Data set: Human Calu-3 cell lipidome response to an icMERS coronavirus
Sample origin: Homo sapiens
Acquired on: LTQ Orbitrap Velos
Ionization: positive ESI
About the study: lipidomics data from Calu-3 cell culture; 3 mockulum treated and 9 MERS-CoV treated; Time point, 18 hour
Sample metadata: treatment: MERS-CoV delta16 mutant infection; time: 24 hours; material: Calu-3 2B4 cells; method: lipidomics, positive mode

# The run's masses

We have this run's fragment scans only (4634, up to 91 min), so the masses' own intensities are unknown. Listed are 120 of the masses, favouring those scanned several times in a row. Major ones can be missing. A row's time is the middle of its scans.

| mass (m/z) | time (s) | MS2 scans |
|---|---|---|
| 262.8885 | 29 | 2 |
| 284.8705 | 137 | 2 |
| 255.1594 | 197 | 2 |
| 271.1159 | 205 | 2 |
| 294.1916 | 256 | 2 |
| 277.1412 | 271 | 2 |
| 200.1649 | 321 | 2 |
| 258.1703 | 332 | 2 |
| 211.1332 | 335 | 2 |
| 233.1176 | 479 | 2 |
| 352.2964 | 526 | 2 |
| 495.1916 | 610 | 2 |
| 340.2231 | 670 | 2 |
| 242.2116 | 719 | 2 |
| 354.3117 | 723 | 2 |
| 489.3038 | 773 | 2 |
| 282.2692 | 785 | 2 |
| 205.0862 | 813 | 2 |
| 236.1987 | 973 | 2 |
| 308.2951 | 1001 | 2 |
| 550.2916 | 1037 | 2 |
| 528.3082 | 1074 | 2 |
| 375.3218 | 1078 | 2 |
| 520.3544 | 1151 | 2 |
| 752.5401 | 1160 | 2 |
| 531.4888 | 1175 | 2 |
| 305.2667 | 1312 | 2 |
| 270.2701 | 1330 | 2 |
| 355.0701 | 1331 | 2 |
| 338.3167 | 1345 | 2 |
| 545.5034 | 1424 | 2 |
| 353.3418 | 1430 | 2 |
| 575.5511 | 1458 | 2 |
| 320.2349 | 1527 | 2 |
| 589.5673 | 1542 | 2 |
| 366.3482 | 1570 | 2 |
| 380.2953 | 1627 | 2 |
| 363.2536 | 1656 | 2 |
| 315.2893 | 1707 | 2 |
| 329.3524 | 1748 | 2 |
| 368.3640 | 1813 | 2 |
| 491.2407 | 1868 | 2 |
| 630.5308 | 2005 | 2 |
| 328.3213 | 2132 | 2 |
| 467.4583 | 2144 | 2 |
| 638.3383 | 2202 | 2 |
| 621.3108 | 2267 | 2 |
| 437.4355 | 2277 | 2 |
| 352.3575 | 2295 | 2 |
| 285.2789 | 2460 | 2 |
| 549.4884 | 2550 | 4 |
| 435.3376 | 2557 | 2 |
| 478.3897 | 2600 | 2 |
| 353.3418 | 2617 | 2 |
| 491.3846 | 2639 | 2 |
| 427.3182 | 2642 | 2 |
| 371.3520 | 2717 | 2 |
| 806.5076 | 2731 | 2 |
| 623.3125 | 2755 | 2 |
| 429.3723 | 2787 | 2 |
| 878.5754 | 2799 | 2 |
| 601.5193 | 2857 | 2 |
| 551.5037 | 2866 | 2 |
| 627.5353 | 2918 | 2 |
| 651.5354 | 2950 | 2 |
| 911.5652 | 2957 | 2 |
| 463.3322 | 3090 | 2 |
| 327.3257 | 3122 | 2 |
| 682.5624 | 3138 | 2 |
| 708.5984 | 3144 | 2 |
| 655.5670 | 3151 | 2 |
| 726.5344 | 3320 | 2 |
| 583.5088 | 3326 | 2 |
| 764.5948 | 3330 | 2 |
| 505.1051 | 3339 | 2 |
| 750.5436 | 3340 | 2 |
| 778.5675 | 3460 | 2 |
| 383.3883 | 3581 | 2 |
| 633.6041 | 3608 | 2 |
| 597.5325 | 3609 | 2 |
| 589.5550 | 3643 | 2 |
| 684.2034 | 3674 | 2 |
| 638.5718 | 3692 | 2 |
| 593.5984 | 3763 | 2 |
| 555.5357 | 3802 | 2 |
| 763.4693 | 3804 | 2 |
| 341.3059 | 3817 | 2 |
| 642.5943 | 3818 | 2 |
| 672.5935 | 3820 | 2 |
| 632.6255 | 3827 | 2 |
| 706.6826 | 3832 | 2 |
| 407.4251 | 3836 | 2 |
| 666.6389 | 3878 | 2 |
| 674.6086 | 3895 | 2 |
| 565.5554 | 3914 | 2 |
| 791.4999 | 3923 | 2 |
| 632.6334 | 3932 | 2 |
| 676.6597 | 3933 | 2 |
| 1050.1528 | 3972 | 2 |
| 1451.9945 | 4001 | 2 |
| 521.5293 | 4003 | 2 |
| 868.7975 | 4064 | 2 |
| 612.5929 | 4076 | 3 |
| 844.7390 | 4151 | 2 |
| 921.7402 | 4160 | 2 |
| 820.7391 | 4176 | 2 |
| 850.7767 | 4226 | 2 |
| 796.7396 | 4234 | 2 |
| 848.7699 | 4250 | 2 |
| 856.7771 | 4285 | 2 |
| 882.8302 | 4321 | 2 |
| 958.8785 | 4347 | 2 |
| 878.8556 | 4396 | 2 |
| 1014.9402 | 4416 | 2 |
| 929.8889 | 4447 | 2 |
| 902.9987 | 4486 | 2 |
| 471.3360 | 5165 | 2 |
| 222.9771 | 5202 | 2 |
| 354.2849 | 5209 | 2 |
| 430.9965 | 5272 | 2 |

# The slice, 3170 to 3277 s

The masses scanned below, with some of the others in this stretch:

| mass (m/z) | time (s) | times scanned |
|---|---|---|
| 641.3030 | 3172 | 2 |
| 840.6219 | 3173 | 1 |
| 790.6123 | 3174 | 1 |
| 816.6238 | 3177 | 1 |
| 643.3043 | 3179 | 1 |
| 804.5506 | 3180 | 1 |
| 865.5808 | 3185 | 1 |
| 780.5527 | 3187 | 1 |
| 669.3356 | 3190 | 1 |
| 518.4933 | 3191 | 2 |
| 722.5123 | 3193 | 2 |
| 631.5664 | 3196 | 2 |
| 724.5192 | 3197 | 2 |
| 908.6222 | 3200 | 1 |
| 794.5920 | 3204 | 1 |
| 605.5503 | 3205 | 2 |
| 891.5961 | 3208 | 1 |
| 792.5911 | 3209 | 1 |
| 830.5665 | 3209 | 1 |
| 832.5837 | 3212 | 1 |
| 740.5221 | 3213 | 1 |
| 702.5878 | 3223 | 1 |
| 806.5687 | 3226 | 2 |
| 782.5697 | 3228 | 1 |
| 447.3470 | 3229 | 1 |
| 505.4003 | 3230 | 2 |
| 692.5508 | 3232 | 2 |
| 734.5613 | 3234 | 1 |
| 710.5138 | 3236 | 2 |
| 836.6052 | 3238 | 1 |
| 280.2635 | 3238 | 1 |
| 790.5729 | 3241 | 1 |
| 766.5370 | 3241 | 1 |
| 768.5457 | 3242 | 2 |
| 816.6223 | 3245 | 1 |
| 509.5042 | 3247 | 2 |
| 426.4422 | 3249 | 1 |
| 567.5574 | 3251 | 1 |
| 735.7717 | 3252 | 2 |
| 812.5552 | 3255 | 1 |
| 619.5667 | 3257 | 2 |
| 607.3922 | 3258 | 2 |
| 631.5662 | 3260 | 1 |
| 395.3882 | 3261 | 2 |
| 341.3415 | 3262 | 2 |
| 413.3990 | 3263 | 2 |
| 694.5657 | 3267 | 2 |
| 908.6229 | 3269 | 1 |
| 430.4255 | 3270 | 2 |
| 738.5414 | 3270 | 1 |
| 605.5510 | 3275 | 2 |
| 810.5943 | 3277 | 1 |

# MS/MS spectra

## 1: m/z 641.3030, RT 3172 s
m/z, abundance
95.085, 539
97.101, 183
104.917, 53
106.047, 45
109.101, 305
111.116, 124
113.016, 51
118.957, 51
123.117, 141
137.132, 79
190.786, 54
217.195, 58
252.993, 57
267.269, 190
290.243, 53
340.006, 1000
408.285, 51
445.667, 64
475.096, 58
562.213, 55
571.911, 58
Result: Low-mass fragments fit 137.132 C10H17+, 123.117 C9H15+, 109.101 C8H13+, 97.101 C7H13+, 95.085 C7H11+.

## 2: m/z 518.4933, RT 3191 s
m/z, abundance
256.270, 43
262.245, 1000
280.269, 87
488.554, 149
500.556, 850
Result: Ion formula C34H64NO2+; adduct and structure open. This scan alone may not settle the call. Much of the strong signal is not assigned to this ion.

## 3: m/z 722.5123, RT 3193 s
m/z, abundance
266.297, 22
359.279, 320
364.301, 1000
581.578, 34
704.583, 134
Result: Tentatively the lipid PE 36:4 (C41H74NO8P, [M+H-H2O]+). Confidence 0.66.
Fragment ions: 364.301 C26H38N+

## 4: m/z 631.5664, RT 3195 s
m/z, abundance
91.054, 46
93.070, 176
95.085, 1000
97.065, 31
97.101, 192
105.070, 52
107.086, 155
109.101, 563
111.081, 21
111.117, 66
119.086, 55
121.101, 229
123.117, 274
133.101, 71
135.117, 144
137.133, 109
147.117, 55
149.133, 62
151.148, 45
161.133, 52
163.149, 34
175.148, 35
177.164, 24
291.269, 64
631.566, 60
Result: Tentative composition C41H75O4+.
Fragment ions: 91.054 C7H7+ | 93.070 C7H9+ | 95.085 C7H11+ | 97.101 C7H13+ | 105.070 C8H9+ | 107.086 C8H11+ | 109.101 C8H13+ | 111.117 C8H15+ | 119.086 C9H11+ | 121.101 C9H13+ | 123.117 C9H15+ | 133.101 C10H13+ | 135.117 C10H15+ | 137.133 C10H17+ | 147.117 C11H15+ | 149.133 C11H17+ | 151.148 C11H19+ | 161.133 C12H17+ | 291.269 C20H35O+ | 631.566 C41H75O4+ (precursor)

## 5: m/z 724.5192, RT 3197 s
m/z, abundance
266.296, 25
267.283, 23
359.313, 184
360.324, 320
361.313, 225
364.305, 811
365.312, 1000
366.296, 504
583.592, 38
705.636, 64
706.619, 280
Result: Tentative composition C41H73NO7P+. What was isolated is the M+2 isotope of that ion.

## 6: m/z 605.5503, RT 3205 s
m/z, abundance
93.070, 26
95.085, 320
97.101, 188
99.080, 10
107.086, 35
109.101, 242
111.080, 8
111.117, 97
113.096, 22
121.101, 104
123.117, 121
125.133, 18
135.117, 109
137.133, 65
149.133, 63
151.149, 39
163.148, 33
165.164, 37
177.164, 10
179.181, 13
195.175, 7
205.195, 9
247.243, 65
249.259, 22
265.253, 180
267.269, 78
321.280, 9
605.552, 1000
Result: Ion C39H73O4+, likely [M+H-H2O]+ of C39H74O5; structure open. Confidence 0.95. Class: Glycerolipids.
Fragment ions: 93.070 C7H9+ | 95.085 C7H11+ | 97.101 C7H13+ | 107.086 C8H11+ | 109.101 C8H13+ | 111.117 C8H15+ | 113.096 C7H13O+ | 121.101 C9H13+ | 123.117 C9H15+ | 125.133 C9H17+ | 135.117 C10H15+ | 137.133 C10H17+ | 149.133 C11H17+ | 151.149 C11H19+ | 163.148 C12H19+ | 165.164 C12H21+ | 247.243 C18H31+ | 249.259 C18H33+ | 265.253 C18H33O+ | 267.269 C18H35O+ | 605.552 C39H73O4+ (precursor)

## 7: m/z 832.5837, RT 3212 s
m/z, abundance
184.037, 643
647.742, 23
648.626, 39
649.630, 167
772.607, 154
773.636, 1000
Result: Tentative composition C48H83NO8P+. Much of the strong signal is not assigned to this ion.

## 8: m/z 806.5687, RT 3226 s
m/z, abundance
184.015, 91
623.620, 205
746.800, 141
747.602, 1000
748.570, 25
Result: Tentative composition C46H81NO8P+. This scan alone may not settle the call.

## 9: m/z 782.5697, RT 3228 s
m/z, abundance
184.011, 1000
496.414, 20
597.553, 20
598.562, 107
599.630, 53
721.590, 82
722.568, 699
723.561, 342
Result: Tentative composition C44H81NO8P+.

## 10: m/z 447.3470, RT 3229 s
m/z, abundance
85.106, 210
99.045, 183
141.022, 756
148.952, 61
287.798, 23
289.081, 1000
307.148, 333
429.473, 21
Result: Tentative composition C28H47O4+. This scan alone may not settle the call. Much of the strong signal is not assigned to this ion.

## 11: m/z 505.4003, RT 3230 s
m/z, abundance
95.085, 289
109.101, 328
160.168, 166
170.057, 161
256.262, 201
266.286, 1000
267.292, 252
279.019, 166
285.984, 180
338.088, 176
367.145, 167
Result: Tentative composition C30H53N2O4+. This scan alone may not settle the call. Confidence 0.73.
Fragment ions: 95.085 C7H11+ | 109.101 C8H13+ | 170.057 C8H10O4+• | 266.286 C18H36N+

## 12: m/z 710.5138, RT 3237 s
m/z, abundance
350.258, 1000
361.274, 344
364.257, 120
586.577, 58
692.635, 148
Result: Tentative composition C40H73NO7P+.
Fragment ions: 361.274 C23H37O3+

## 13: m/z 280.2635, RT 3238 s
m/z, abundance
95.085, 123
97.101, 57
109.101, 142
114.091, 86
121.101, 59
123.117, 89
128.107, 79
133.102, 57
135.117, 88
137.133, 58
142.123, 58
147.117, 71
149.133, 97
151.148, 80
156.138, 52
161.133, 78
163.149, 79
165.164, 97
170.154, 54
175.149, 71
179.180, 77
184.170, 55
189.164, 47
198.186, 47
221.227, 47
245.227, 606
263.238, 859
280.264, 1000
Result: Ion formula C18H34NO+; adduct and structure open. Confidence 1.00.
Fragment ions: 95.085 C7H11+ | 97.101 C7H13+ | 109.101 C8H13+ | 114.091 C6H12NO+ | 121.101 C9H13+ | 123.117 C9H15+ | 128.107 C7H14NO+ | 133.102 C10H13+ | 135.117 C10H15+ | 137.133 C10H17+ | 142.123 C8H16NO+ | 147.117 C11H15+ | 149.133 C11H17+ | 151.148 C11H19+ | 156.138 C9H18NO+ | 163.149 C12H19+ | 165.164 C12H21+ | 170.154 C10H20NO+ | 179.180 C13H23+ | 184.170 C11H22NO+ loss of C7H12 | 198.186 C12H24NO+ loss of C6H10 | 221.227 C16H29+ loss of C2H5NO | 245.227 C18H29+ loss of H2O + NH3 | 263.238 C18H31O+ loss of NH3 | 280.264 C18H34NO+ (precursor)

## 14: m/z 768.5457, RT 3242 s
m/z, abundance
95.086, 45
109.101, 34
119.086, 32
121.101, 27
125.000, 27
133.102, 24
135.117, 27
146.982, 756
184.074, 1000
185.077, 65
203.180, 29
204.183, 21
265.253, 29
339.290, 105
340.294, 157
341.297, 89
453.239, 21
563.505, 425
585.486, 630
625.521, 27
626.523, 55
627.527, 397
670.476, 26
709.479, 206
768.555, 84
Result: Tentative composition C43H77NO8P+. Confidence 0.85. Class: Glycerophospholipids. What was isolated is the M+2 isotope of that ion.

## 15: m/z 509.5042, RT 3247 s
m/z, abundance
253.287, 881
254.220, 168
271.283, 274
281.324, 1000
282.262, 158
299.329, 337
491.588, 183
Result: Ion formula C32H65N2O2+; adduct and structure open. This scan alone may not settle the call. Much of the strong signal is not assigned to this ion.

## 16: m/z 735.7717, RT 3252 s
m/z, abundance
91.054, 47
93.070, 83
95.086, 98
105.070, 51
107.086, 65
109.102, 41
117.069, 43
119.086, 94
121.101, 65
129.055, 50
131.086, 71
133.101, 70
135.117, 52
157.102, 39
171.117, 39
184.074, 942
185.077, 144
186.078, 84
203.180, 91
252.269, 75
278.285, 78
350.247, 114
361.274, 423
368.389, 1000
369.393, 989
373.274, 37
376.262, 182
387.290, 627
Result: Possibly a dimer of the ion at 368.389. Low-mass fragments fit 135.117 C10H15+, 133.101 C10H13+, 131.086 C10H11+, 129.055 C6H9O3+, 121.101 C9H13+, 119.086 C9H11+, 107.086 C8H11+, 105.070 C8H9+, 95.086 C7H11+, 93.070 C7H9+.

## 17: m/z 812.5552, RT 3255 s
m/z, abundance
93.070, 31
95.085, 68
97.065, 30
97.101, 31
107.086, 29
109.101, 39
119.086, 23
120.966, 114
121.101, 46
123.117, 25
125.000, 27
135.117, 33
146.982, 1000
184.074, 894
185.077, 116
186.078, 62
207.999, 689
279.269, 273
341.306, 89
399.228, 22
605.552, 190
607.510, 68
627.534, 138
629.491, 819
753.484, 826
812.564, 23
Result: Tentative composition C46H80NNaO7P+. Another ion of the same compound would help confirm this. Confidence 0.72.
Fragment ions: 95.085 C7H11+ | 121.101 C9H13+ | 146.982 C2H5NaO4P+ | 207.999 C3H8NNaO6P+ | 279.269 C19H35O+ | 341.306 C21H41O3+ | 605.552 C39H73O4+ | 607.510 C41H67O3+ | 753.484 C43H71NaO7P+ loss of C3H9N | 812.564 C46H80NNaO7P+ (precursor)

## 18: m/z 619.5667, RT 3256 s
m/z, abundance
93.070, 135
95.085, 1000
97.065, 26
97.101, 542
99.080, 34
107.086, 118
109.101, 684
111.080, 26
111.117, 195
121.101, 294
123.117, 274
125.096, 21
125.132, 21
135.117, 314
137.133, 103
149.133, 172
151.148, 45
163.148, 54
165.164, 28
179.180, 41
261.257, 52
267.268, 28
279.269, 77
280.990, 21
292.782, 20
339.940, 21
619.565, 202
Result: Ion C40H75O4+, likely [M+H-H2O]+ of C40H76O5; structure open. Confidence 0.92. Class: Glycerolipids.
Fragment ions: 93.070 C7H9+ | 95.085 C7H11+ | 97.101 C7H13+ | 107.086 C8H11+ | 109.101 C8H13+ | 111.117 C8H15+ | 121.101 C9H13+ | 123.117 C9H15+ | 135.117 C10H15+ | 137.133 C10H17+ | 149.133 C11H17+ | 151.148 C11H19+ | 163.148 C12H19+ | 179.180 C13H23+ | 261.257 C19H33+ | 279.269 C19H35O+ | 619.565 C40H75O4+ (precursor)

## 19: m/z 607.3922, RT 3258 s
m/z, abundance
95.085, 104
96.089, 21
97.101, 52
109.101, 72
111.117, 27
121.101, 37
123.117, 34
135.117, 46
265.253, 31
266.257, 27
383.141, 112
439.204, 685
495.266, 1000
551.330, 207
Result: Ion C38H56O4P+, likely [M+H]+ of C38H55O4P; structure open. Confidence 0.85.
Fragment ions: 95.085 C7H11+ | 97.101 C7H13+ | 109.101 C8H13+ | 135.117 C10H15+ | 383.141 C22H24O4P+ | 439.204 C26H32O4P+ | 495.266 C30H40O4P+ | 551.330 C34H48O4P+ loss of C4H8
Candidates for C38H55O4P [M+H]+, with the chance of each: CC(C)(C)c1ccc(OP(=O)(Oc2ccc(C(C)(C)C)cc2C(C)(C)C)Oc2ccc(C(C)(C)C)cc2C(C)(C)C)cc1 (in silico) (0.16) | (2-tert-butylphenyl) bis(2,4-ditert-butylphenyl) phosphate, CC(C)(C)c1ccc(OP(=O)(Oc2ccccc2C(C)(C)C)Oc2ccc(C(C)(C)C)cc2C(C)(C)C)c(C(C)(C)C)c1 (0.04) | something else (0.80)

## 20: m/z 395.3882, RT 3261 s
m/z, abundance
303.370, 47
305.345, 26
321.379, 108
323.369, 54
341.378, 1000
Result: Tentative composition C26H51O2+. Confidence 0.73.
Fragment ions: 341.378 C23H49O+ loss of C3H2O

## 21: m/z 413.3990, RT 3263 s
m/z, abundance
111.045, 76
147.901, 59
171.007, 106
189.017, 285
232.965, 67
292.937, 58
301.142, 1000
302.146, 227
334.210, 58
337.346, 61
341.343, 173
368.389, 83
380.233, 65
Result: Tentative composition C26H53O3+. This scan alone may not settle the call.

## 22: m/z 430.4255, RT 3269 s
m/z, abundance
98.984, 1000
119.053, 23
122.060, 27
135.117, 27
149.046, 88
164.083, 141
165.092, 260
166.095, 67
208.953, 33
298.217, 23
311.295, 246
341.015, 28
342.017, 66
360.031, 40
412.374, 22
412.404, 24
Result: Tentative composition C26H56NO3+. Another ion of the same compound would help confirm this. Much of the strong signal is not assigned to this ion.

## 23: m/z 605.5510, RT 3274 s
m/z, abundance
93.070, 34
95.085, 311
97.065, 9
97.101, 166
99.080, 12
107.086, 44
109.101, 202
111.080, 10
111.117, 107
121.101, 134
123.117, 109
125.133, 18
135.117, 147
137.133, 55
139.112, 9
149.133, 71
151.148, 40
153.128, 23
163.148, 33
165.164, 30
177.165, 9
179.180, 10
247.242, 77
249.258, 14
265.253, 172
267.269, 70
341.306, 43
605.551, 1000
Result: Ion C39H73O4+, likely [M+H-H2O]+ of C39H74O5; structure open. Confidence 0.95. Class: Glycerolipids.
Fragment ions: 93.070 C7H9+ | 95.085 C7H11+ | 97.101 C7H13+ | 107.086 C8H11+ | 109.101 C8H13+ | 111.117 C8H15+ | 121.101 C9H13+ | 123.117 C9H15+ | 125.133 C9H17+ | 135.117 C10H15+ | 137.133 C10H17+ | 149.133 C11H17+ | 151.148 C11H19+ | 153.128 C10H17O+ | 163.148 C12H19+ | 165.164 C12H21+ | 247.242 C18H31+ | 249.258 C18H33+ | 265.253 C18H33O+ | 267.269 C18H35O+ | 341.306 C21H41O3+ | 605.551 C39H73O4+ (precursor)

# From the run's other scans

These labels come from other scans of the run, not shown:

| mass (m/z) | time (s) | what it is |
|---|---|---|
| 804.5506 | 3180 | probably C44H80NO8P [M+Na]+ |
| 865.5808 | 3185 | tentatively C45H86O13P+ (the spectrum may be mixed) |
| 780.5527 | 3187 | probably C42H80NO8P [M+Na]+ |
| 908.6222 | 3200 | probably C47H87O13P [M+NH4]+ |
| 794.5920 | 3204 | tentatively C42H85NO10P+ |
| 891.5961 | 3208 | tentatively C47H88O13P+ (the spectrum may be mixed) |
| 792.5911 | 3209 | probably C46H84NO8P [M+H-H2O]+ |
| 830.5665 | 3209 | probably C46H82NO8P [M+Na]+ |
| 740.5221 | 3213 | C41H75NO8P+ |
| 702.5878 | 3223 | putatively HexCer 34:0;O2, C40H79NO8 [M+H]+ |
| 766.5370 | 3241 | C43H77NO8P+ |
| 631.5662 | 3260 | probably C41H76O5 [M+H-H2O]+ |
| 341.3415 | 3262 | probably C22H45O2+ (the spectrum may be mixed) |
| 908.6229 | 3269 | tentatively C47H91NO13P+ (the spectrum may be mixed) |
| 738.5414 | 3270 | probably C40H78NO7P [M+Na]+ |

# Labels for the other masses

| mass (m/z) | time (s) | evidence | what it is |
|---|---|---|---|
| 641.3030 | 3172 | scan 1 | unassigned |
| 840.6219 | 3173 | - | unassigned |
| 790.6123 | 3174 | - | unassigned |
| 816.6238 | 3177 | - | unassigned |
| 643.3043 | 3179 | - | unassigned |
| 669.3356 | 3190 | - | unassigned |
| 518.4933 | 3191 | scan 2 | probably C34H64NO2+ (the spectrum may be mixed) |
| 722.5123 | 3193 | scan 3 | tentatively PE 36:4, C41H74NO8P [M+H-H2O]+ |
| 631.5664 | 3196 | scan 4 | tentatively C41H75O4+ |
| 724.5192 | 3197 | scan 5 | perhaps an isotope peak of C41H73NO7P+ |
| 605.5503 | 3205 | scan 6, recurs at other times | probably C39H74O5 [M+H-H2O]+ (perhaps background, or a peak's tail) |
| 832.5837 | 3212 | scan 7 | tentatively C48H83NO8P+ (the spectrum may be mixed) |
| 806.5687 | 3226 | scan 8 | tentatively C46H81NO8P+ |
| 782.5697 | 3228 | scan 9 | tentatively C44H81NO8P+ |
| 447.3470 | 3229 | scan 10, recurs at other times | tentatively C28H47O4+ (the spectrum may be mixed) (perhaps background, or a peak's tail) |
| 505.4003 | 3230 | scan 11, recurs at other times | tentatively C30H53N2O4+ (perhaps background, or a peak's tail) |
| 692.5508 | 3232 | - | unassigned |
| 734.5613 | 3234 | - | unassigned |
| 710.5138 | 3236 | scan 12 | tentatively C40H73NO7P+ |
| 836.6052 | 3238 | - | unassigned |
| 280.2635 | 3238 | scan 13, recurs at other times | C18H34NO+ (perhaps background, or a peak's tail) |
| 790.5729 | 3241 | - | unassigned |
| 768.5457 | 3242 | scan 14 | perhaps an isotope peak of C43H77NO8P+ |
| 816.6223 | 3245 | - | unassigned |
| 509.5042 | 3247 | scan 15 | probably C32H65N2O2+ (the spectrum may be mixed) |
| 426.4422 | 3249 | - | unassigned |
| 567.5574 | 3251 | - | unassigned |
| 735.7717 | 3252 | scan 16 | unassigned |
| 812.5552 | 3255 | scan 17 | tentatively C46H80NNaO7P+ |
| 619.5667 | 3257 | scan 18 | probably C40H76O5 [M+H-H2O]+ |
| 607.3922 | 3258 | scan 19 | probably C38H55O4P [M+H]+ |
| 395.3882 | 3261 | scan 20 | tentatively C26H51O2+ |
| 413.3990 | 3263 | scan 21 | tentatively C26H53O3+ |
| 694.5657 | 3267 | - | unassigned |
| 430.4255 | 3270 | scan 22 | tentatively C26H56NO3+ (the spectrum may be mixed) |
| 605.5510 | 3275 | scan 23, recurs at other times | probably C39H74O5 [M+H-H2O]+ (perhaps background, or a peak's tail) |
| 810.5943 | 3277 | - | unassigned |